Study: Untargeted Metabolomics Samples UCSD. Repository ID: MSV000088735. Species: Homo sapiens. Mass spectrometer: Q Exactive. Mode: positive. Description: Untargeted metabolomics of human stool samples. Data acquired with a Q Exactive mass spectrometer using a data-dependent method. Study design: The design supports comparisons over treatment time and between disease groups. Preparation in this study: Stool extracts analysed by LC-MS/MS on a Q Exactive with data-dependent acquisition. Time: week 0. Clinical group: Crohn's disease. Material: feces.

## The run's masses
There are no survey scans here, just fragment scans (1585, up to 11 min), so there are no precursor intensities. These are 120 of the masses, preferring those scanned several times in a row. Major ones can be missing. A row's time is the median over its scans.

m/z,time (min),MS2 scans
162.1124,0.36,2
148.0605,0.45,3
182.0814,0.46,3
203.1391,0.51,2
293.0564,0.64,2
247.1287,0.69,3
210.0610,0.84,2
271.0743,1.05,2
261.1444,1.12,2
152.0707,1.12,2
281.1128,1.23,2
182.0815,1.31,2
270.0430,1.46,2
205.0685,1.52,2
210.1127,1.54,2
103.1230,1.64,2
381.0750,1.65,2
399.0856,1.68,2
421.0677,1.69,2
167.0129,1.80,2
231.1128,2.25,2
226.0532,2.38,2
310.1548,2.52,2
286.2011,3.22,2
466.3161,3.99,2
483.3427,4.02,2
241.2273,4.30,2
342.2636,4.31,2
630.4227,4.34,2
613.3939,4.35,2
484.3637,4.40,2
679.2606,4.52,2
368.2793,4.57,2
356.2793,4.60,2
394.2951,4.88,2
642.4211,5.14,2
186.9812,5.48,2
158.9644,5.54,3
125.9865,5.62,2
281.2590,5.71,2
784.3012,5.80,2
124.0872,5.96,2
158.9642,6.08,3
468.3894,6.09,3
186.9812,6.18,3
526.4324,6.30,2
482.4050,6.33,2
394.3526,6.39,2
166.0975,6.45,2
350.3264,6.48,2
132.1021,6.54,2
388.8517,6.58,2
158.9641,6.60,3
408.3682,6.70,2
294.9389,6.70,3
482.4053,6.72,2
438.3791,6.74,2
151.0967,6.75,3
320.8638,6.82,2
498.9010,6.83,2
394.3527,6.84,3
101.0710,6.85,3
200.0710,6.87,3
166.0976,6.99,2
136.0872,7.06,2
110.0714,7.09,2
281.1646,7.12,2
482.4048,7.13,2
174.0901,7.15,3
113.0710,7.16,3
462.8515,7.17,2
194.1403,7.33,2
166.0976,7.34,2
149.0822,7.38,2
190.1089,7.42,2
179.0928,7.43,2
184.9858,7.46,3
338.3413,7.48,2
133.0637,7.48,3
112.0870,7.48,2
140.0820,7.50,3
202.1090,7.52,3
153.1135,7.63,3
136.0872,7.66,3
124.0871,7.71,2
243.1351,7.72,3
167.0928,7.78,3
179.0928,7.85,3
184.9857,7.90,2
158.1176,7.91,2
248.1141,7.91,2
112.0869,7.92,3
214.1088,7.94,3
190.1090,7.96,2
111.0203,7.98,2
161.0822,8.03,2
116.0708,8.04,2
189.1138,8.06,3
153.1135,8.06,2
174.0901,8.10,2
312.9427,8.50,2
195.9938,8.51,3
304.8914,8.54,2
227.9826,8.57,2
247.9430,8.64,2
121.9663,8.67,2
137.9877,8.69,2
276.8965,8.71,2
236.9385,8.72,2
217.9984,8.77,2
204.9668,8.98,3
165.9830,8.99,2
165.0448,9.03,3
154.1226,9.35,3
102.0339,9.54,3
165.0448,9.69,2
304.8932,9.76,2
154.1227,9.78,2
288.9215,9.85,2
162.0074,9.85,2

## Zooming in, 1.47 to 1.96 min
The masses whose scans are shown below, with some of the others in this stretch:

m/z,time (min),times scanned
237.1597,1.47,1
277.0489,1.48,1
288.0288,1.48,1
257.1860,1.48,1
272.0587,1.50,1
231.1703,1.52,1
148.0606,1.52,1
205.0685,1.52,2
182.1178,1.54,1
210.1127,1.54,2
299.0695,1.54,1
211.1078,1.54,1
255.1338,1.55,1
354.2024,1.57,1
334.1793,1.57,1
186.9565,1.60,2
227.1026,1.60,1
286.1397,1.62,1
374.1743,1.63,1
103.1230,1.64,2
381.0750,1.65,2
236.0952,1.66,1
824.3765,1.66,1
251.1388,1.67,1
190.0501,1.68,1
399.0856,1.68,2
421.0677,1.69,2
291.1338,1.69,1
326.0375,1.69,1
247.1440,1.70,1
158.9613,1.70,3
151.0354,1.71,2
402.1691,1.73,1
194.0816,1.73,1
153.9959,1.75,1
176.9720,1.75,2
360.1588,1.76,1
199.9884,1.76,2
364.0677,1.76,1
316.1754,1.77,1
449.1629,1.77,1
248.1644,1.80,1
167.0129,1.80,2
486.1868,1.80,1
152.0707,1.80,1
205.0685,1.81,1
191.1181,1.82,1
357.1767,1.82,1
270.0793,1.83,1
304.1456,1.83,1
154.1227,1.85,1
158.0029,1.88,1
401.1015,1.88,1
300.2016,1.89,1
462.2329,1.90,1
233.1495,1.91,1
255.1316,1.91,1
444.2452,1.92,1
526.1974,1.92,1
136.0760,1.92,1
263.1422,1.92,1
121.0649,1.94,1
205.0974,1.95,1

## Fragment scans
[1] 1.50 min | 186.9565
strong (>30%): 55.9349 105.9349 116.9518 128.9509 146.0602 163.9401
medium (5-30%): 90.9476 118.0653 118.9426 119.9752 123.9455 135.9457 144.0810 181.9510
Likely inorganic or metal-containing ion. Estimated probability 0.80.

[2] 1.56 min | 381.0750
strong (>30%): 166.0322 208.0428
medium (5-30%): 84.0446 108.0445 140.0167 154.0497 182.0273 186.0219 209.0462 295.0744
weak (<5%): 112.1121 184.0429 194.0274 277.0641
Tentative formulas, best first: C16H17N2O7S+, score 0.65. The first would be C16H16N2O7S as [M+H]+. If C16H17N2O7S+: assigned product ions: 295.0744 C13H15N2O4S+, 277.0641 C13H13N2O3S+, 208.0428 C10H10NO2S+, 194.0274 C9H8NO2S+, 186.0219 C7H8NO3S+, 182.0273 C8H8NO2S+, 166.0322 C8H8NOS+, 154.0497 C7H8NO3+, 140.0167 C6H6NOS+, 108.0445 C6H6NO+, 84.0446 C4H6NO+.

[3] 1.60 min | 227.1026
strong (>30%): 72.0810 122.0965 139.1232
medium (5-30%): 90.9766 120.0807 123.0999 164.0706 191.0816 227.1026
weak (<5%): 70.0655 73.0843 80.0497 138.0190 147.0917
Likely formula C10H14N2O4 ([M+H]+, ion C10H15N2O4+). Estimated probability 0.90.
Peak formulas, by exact mass:
- m/z 72.0810 C4H10N+ loss of C6H5NO4
- m/z 120.0807 C8H10N+ loss of C2H5NO4
- m/z 122.0965 C8H12N+ loss of C2H3NO4
- m/z 139.1232 C8H15N2+ loss of C2O4
- m/z 147.0917 C9H11N2+ loss of CH4O4
- m/z 164.0706 C9H10NO2+ loss of CH5NO2
- m/z 191.0816 C10H11N2O2+ loss of 2 H2O
- m/z 227.1026 precursor

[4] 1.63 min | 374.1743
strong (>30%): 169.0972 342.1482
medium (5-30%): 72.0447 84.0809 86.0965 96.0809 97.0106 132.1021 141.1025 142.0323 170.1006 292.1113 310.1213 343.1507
Best ion formula, uncertain: C16H28N3O5S+. Estimated probability 0.55.
Peak formulas, by exact mass:
- m/z 72.0447 C3H6NO+
- m/z 84.0809 C5H10N+
- m/z 86.0965 C5H12N+
- m/z 96.0809 C6H10N+
- m/z 97.0106 C5H5S+
- m/z 132.1021 C6H14NO2+
- m/z 141.1025 C7H13N2O+
- m/z 142.0323 C6H8NOS+
- m/z 169.0972 C8H13N2O2+
- m/z 292.1113 C14H18N3O2S+
- m/z 310.1213 C14H20N3O3S+
- m/z 342.1482 C15H24N3O4S+ loss of CH4O

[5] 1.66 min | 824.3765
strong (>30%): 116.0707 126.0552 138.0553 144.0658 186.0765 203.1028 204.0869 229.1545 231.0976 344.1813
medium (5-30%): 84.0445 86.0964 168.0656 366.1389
Small ions: 168.0656 C8H10NO3+, 144.0658 C6H10NO3+, 138.0553 C7H8NO2+, 126.0552 C6H8NO2+, 116.0707 C5H10NO2+, 86.0964 C5H12N+, 84.0445 C4H6NO+. Possible markers: 86.0964 (leucine or isoleucine immonium), 84.0445 (glutamate or glutamine fragment).

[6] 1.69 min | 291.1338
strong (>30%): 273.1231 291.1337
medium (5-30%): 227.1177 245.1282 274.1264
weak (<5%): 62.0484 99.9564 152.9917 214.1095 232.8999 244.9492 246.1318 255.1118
Likely formula C15H18N2O4 ([M+H]+, ion C15H19N2O4+). Estimated probability 0.93.
Peak formulas, by exact mass:
- m/z 227.1177 C14H15N2O+ loss of CH2O2 + H2O
- m/z 245.1282 C14H17N2O2+ loss of CH2O2
- m/z 273.1231 C15H17N2O3+ loss of H2O
- m/z 291.1337 precursor

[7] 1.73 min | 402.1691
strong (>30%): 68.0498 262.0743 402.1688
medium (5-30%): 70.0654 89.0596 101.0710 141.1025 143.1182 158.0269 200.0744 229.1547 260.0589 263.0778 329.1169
Tentative formulas, best first: C17H28N3O6S+, score 0.54. The first would be C17H27N3O6S as [M+H]+. If C17H28N3O6S+: fragment formulas: 329.1169 C14H21N2O5S+, 262.0743 C10H16NO5S+, 260.0589 C10H14NO5S+, 229.1547 C11H21N2O3+, 200.0744 C9H14NO2S+, 158.0269 C6H8NO2S+, 143.1182 C7H15N2O+, 141.1025 C7H13N2O+, 101.0710 C4H9N2O+, 89.0596 C4H9O2+, 70.0654 C4H8N+, 68.0498 C4H6N+.

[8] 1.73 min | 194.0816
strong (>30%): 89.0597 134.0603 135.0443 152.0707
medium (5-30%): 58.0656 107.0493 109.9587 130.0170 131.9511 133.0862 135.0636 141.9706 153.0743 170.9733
Likely formula C10H11NO3 ([M+H]+, ion C10H12NO3+). Estimated probability 0.82.
Peak formulas, by exact mass:
- m/z 58.0656 C3H8N+ loss of C7H4O3
- m/z 89.0597 C4H9O2+ loss of C6H3NO
- m/z 107.0493 C7H7O+ loss of C3H5NO2
- m/z 134.0603 C8H8NO+ loss of C2H4O2
- m/z 135.0443 C8H7O2+ loss of C2H5NO
- m/z 152.0707 C8H10NO2+ loss of C2H2O
Structure candidates for C10H11NO3 [M+H]+, most likely first:
- 11% N-[2-(4-Hydroxyphenyl)-2-oxoethyl]acetamide, CC(=O)NCC(=O)c1ccc(O)cc1
- 89% other

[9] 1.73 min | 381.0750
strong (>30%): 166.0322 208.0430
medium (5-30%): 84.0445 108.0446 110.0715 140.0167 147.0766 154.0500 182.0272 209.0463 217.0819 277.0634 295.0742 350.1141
Tentative formulas, best first: C16H17N2O7S+, score 0.53. The first would be C16H16N2O7S as [M+H]+. If C16H17N2O7S+: assigned ions: 295.0742 C13H15N2O4S+, 277.0634 C13H13N2O3S+, 217.0819 C8H13N2O5+, 208.0430 C10H10NO2S+, 182.0272 C8H8NO2S+, 166.0322 C8H8NOS+, 154.0500 C7H8NO3+, 147.0766 C5H11N2O3+, 140.0167 C6H6NOS+, 108.0446 C6H6NO+, 84.0445 C4H6NO+.

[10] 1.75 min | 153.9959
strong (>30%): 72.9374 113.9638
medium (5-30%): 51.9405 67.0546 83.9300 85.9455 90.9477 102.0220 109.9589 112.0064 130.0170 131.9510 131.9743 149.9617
Unknown.

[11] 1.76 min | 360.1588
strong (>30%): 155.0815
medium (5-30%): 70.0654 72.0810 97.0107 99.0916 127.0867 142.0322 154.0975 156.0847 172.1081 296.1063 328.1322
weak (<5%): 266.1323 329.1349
Best ion formula, uncertain: C15H26N3O5S+. Estimated probability 0.53.
Peak formulas, by exact mass:
- m/z 70.0654 C4H8N+
- m/z 72.0810 C4H10N+
- m/z 97.0107 C5H5S+
- m/z 99.0916 C5H11N2+
- m/z 127.0867 C6H11N2O+
- m/z 142.0322 C6H8NOS+
- m/z 154.0975 C7H12N3O+
- m/z 155.0815 C7H11N2O2+
- m/z 172.1081 C7H14N3O2+ loss of C8H12O3S
- m/z 296.1063 C13H18N3O3S+
- m/z 328.1322 C14H22N3O4S+ loss of CH4O

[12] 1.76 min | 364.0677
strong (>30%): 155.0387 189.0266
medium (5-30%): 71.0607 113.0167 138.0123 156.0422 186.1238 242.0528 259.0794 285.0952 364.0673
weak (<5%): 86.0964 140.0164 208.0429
Tentatively CC1N=C(CCSCc2csc(N=C(N)N)n2)NS(=O)(=O)N1 (C10H17N7O2S3, [M+H]+). Estimated probability 0.62. Class: Azoles.
Peak formulas, by exact mass:
- m/z 71.0607 C3H7N2+
- m/z 86.0964 C5H12N+
- m/z 113.0167 C4H5N2S+
- m/z 138.0123 C5H4N3S+
- m/z 140.0164 C6H6NOS+
- m/z 155.0387 C5H7N4S+
- m/z 186.1238 C8H16N3O2+ loss of C2H2N4S3
- m/z 189.0266 C5H9N4S2+ loss of C5H9N3O2S
- m/z 242.0528 C8H12N5S2+ loss of C2H6N2O2S
- m/z 259.0794 C8H15N6S2+ loss of C2H3NO2S
- m/z 285.0952 C10H17N6S2+ loss of HNO2S
- m/z 364.0673 precursor
Structure candidates for C10H17N7O2S3 [M+H]+, most likely first:
- 62% CC1N=C(CCSCc2csc(N=C(N)N)n2)NS(=O)(=O)N1
- 38% other

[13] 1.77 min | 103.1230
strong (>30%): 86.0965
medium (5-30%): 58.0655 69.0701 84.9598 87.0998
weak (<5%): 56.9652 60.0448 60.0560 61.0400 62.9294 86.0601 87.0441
[M+H]+ of C5H14N2, probably Cadaverine, NCCCCCN. Estimated probability 0.86. Class: Organonitrogen compounds.
Peak formulas, by exact mass:
- m/z 58.0655 C3H8N+ loss of C2H7N
- m/z 86.0965 C5H12N+ loss of NH3
Structure candidates for C5H14N2 [M+H]+, most likely first:
- 86% Cadaverine, NCCCCCN
- 14% other

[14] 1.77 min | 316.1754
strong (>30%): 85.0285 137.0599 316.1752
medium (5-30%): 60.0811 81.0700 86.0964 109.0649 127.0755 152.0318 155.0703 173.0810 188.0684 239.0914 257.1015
Fragments are those of a acylcarnitine. Mass fits CAR 8:2;O2, C15H25NO6, as [M+H]+.
Peak formulas, by exact mass:
- m/z 60.0811 C3H10N+
- m/z 81.0700 C6H9+
- m/z 85.0285 C4H5O2+
- m/z 86.0964 C5H12N+
- m/z 109.0649 C7H9O+
- m/z 127.0755 C7H11O2+ loss of C8H15NO4
- m/z 137.0599 C8H9O2+ loss of C7H17NO4
- m/z 155.0703 C8H11O3+ loss of C7H15NO3
- m/z 173.0810 C8H13O4+ loss of C7H13NO2
- m/z 239.0914 C12H15O5+
- m/z 257.1015 C12H17O6+ loss of C3H9N
- m/z 316.1752 precursor

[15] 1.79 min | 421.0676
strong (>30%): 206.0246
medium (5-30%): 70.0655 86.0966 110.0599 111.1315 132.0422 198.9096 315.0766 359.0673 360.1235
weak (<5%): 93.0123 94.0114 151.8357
Tentative formulas, best first: C13H22KN2O9S+, score 0.65; C16H18N2NaO8S+, score 0.28. The first would be C13H22N2O9S as [M+K]+. If C13H22KN2O9S+: fragment formulas: 359.0673 C12H20KN2O6S+, 315.0766 C11H20KN2O4S+, 198.9096 C4KO5S+, 110.0599 C6H8NO+, 86.0966 C5H12N+, 70.0655 C4H8N+.

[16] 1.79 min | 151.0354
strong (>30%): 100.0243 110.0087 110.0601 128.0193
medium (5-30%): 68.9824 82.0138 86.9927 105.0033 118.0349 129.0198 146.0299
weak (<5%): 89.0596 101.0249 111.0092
Probably not a sample metabolite as such: magnesium adduct ion, MgC5H7N2O2+. This scan alone may not settle the call. Estimated probability 0.77.

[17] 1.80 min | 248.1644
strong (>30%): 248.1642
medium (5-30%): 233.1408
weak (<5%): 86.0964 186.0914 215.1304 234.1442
Composition C15H22NO2+; not identified further. Estimated probability 0.96.
Peak formulas, by exact mass:
- m/z 86.0964 C5H12N+ loss of C10H10O2
- m/z 186.0914 C12H12NO+
- m/z 233.1408 C14H19NO2+•
- m/z 248.1642 precursor
Structure candidates for C15H21NO2 [M+H]+, most likely first:
- 10% 1-butyl-6,7-dimethoxy-3,4-dihydroisoquinoline, CCCCC1=NCCc2cc(OC)c(OC)cc21
- 3% Naxagolide, CCCN1CCOC2c3cc(O)ccc3CCC21
- 87% other

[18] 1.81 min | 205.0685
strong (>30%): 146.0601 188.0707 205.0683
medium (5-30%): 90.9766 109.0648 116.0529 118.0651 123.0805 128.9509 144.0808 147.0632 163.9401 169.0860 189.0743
Best ion formula, uncertain: C6H14NaO6+. Much of the strong signal is not assigned to this ion.

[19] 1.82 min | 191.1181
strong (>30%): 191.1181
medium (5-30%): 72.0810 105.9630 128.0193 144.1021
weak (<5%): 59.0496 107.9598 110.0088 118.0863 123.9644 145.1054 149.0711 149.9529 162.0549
Best ion formula, uncertain: C11H15N2O+. Another ion of the same compound would help confirm this.

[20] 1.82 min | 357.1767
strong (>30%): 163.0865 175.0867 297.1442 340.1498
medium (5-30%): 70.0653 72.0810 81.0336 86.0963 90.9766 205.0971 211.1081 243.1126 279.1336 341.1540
Composition C15H25N4O6+; not identified further. Estimated probability 0.99. Class: Benzene and substituted derivatives.
Peak formulas, by exact mass:
- m/z 70.0653 C4H8N+
- m/z 72.0810 C4H10N+
- m/z 81.0336 C5H5O+
- m/z 86.0963 C5H12N+
- m/z 163.0865 C9H11N2O+ loss of C6H14N2O5
- m/z 175.0867 C10H11N2O+ loss of C5H14N2O5
- m/z 205.0971 C11H13N2O2+ loss of C4H12N2O4
- m/z 211.1081 C10H15N2O3+ loss of C5H10N2O3
- m/z 243.1126 C14H15N2O2+
- m/z 279.1336 C14H19N2O4+ loss of CH6N2O2
- m/z 297.1442 C14H21N2O5+ loss of CH4N2O
- m/z 340.1498 C15H22N3O6+ loss of NH3

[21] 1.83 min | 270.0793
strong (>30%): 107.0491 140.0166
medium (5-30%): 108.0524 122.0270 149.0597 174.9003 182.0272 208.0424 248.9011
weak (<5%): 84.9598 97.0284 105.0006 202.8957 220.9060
Likely formula C12H15NO4S ([M+H]+, ion C12H16NO4S+). Estimated probability 0.81.
Peak formulas, by exact mass:
- m/z 97.0284 C5H5O2+ loss of C7H11NO2S
- m/z 105.0006 C3H5O2S+ loss of C9H11NO2
- m/z 107.0491 C7H7O+ loss of C5H9NO3S
- m/z 122.0270 C3H8NO2S+ loss of C9H8O2
- m/z 140.0166 C6H6NOS+ loss of C6H10O3
- m/z 149.0597 C9H9O2+ loss of C3H7NO2S
- m/z 182.0272 C8H8NO2S+ loss of C4H8O2
- m/z 208.0424 C10H10NO2S+ loss of C2H6O2

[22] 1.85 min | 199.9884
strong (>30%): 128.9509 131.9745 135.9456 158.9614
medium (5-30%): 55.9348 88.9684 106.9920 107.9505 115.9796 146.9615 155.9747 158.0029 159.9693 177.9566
Likely inorganic or metal-containing ion. Estimated probability 0.80.

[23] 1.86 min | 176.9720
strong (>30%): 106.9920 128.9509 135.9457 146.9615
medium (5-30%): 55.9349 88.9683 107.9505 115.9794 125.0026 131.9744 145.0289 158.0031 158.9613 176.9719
Likely inorganic or metal-containing ion. Estimated probability 0.80.

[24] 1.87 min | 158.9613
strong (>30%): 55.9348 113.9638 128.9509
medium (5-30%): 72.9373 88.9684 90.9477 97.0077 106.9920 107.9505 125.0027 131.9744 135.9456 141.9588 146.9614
Likely salt cluster ion. Estimated probability 0.80.

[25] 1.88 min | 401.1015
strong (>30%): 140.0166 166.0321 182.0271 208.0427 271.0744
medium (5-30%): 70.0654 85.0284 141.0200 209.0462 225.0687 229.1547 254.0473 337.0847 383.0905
Likely formula C16H20N2O8S ([M+H]+, ion C16H21N2O8S+). Estimated probability 0.96. Class: Carboxylic acids and derivatives.
Peak formulas, by exact mass:
- m/z 70.0654 C4H8N+
- m/z 85.0284 C4H5O2+
- m/z 140.0166 C6H6NOS+
- m/z 166.0321 C8H8NOS+
- m/z 182.0271 C8H8NO2S+
- m/z 208.0427 C10H10NO2S+ loss of C6H11NO6
- m/z 225.0687 C10H13N2O2S+ loss of C6H8O6
- m/z 271.0744 C11H15N2O4S+ loss of C5H6O4
- m/z 337.0847 C15H17N2O5S+ loss of CH2O2 + H2O
- m/z 383.0905 C16H19N2O7S+ loss of H2O

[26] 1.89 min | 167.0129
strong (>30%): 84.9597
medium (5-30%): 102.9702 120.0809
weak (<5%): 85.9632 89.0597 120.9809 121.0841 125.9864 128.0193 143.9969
Probably not a sample metabolite as such: calcium adduct ion, CaC5H7N2O2+. Estimated probability 0.86.

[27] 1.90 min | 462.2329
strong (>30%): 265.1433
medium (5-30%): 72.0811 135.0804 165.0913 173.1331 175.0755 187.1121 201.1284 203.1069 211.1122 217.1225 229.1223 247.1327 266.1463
Likely formula C21H32O10 ([M+NH4]+, ion C21H36NO10+). Estimated probability 0.98. Class: Prenol lipids.
Peak formulas, by exact mass:
- m/z 135.0804 C9H11O+
- m/z 165.0913 C10H13O2+
- m/z 173.1331 C13H17+
- m/z 175.0755 C11H11O2+
- m/z 187.1121 C13H15O+
- m/z 201.1284 C14H17O+
- m/z 203.1069 C13H15O2+
- m/z 211.1122 C15H15O+
- m/z 217.1225 C14H17O2+
- m/z 229.1223 C15H17O2+
- m/z 247.1327 C15H19O3+
- m/z 265.1433 C15H21O4+ loss of C6H15NO6
Structure candidates for C21H32O10 [M+NH4]+, most likely first:
- 27% dihydrophaseic acid 4-O-glucoside, CC(C=CC1(O)C2(C)COC1(C)CC(OC1OC(CO)C(O)C(O)C1O)C2)=CC(=O)O
- 5% CC1C2(OC3OC(CO)C(O)C(O)C3O)CC34CC(=O)OC3(CC(O)C4C)C1(C)CO2
- 68% other

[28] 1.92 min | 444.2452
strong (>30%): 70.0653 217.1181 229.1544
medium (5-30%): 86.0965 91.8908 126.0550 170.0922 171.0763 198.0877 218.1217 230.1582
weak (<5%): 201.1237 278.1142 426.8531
Likely formula C19H33N5O7 ([M+H]+, ion C19H34N5O7+). Estimated probability 0.93. Class: Polypeptides.
Peak formulas, by exact mass:
- m/z 70.0653 C4H8N+
- m/z 86.0965 C5H12N+
- m/z 126.0550 C6H8NO2+
- m/z 170.0922 C7H12N3O2+
- m/z 171.0763 C7H11N2O3+
- m/z 198.0877 C8H12N3O3+
- m/z 201.1237 C9H17N2O3+
- m/z 217.1181 C9H17N2O4+
- m/z 229.1544 C11H21N2O3+

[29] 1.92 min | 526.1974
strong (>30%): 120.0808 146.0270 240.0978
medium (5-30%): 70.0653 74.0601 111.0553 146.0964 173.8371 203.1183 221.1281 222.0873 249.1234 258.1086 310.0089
Small ions: 146.0964 C10H12N+, 120.0808 C8H10N+, 111.0553 C5H7N2O+, 74.0601 C3H8NO+, 70.0653 C4H8N+. Possible markers: 120.0808 (phenylalanine immonium).

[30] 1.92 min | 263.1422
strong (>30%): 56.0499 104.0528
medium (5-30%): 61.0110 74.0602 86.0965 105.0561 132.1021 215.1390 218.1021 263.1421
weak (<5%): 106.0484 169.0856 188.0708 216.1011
Likely formula C11H22N2O3S ([M+H]+, ion C11H23N2O3S+). Estimated probability 0.98. Class: Carboxylic acids and derivatives.
Peak formulas, by exact mass:
- m/z 56.0499 C3H6N+
- m/z 61.0110 C2H5S+
- m/z 74.0602 C3H8NO+ loss of C8H15NO2S
- m/z 86.0965 C5H12N+ loss of C6H11NO3S
- m/z 104.0528 C4H10NS+ loss of C7H13NO3
- m/z 132.1021 C6H14NO2+ loss of C5H9NOS
- m/z 215.1390 C10H19N2O3+ loss of CH4S
- m/z 263.1421 precursor

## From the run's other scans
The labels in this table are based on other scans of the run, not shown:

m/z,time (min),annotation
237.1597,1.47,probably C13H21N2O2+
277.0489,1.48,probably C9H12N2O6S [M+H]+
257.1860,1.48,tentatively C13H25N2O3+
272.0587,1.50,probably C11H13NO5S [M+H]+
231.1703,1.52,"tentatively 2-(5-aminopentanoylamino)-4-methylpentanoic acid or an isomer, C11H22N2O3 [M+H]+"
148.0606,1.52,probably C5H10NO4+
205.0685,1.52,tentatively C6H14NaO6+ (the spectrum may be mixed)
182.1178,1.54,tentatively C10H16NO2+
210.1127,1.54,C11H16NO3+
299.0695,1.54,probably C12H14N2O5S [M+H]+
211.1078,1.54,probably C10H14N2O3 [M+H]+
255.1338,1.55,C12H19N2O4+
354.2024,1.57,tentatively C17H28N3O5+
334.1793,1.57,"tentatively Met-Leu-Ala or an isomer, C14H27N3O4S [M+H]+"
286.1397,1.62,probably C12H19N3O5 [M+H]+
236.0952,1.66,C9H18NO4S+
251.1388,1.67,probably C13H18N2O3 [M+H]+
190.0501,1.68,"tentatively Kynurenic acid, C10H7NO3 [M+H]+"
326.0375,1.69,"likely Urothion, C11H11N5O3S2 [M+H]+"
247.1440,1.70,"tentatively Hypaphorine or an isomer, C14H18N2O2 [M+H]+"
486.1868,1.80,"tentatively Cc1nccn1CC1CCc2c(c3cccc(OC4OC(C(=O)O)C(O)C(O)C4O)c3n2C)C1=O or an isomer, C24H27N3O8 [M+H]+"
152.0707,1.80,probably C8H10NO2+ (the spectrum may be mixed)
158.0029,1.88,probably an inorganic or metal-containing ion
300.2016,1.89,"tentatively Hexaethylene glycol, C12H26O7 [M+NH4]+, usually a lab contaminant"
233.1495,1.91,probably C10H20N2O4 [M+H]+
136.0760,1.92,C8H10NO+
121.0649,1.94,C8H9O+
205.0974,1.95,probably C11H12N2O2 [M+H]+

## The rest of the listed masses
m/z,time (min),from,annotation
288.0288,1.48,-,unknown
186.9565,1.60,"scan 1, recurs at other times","probably an inorganic or metal-containing ion (perhaps background, or a peak's tail)"
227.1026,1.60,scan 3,probably C10H14N2O4 [M+H]+
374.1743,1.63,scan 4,tentatively C16H28N3O5S+
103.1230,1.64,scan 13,"likely Cadaverine, C5H14N2 [M+H]+"
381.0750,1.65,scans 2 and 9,unknown
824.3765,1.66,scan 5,unknown
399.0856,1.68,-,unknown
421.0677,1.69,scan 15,unknown
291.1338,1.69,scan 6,probably C15H18N2O4 [M+H]+
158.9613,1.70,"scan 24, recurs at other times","probably a salt cluster ion (perhaps background, or a peak's tail)"
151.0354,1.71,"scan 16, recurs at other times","probably a magnesium adduct ion (perhaps background, or a peak's tail)"
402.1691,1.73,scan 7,unknown
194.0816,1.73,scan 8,probably C10H11NO3 [M+H]+
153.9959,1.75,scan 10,unknown
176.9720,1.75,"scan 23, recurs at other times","probably an inorganic or metal-containing ion (perhaps background, or a peak's tail)"
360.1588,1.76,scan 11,tentatively C15H26N3O5S+
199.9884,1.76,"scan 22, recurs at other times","probably an inorganic or metal-containing ion (perhaps background, or a peak's tail)"
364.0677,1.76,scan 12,"tentatively CC1N=C(CCSCc2csc(N=C(N)N)n2)NS(=O)(=O)N1, C10H17N7O2S3 [M+H]+"
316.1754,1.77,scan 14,"CAR 8:2;O2, C15H25NO6 [M+H]+"
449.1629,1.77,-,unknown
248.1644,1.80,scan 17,C15H22NO2+
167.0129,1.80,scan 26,probably a calcium adduct ion
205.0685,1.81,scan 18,tentatively C6H14NaO6+ (the spectrum may be mixed)
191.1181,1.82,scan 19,tentatively C11H15N2O+
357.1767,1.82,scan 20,C15H25N4O6+
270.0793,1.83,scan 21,probably C12H15NO4S [M+H]+
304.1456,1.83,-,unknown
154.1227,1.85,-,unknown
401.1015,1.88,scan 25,probably C16H20N2O8S [M+H]+
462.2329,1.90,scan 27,probably C21H32O10 [M+NH4]+
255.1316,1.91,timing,probably [M+Na]+ of the molecule that gives 233.1495 (C10H20N2O4)
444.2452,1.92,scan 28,probably C19H33N5O7 [M+H]+
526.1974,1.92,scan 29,unknown
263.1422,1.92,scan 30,probably C11H22N2O3S [M+H]+

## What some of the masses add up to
- At 1.91 min, 2 masses probably come from one molecule, C10H20N2O4: 233.1495 [M+H]+ and 255.1316 [M+Na]+.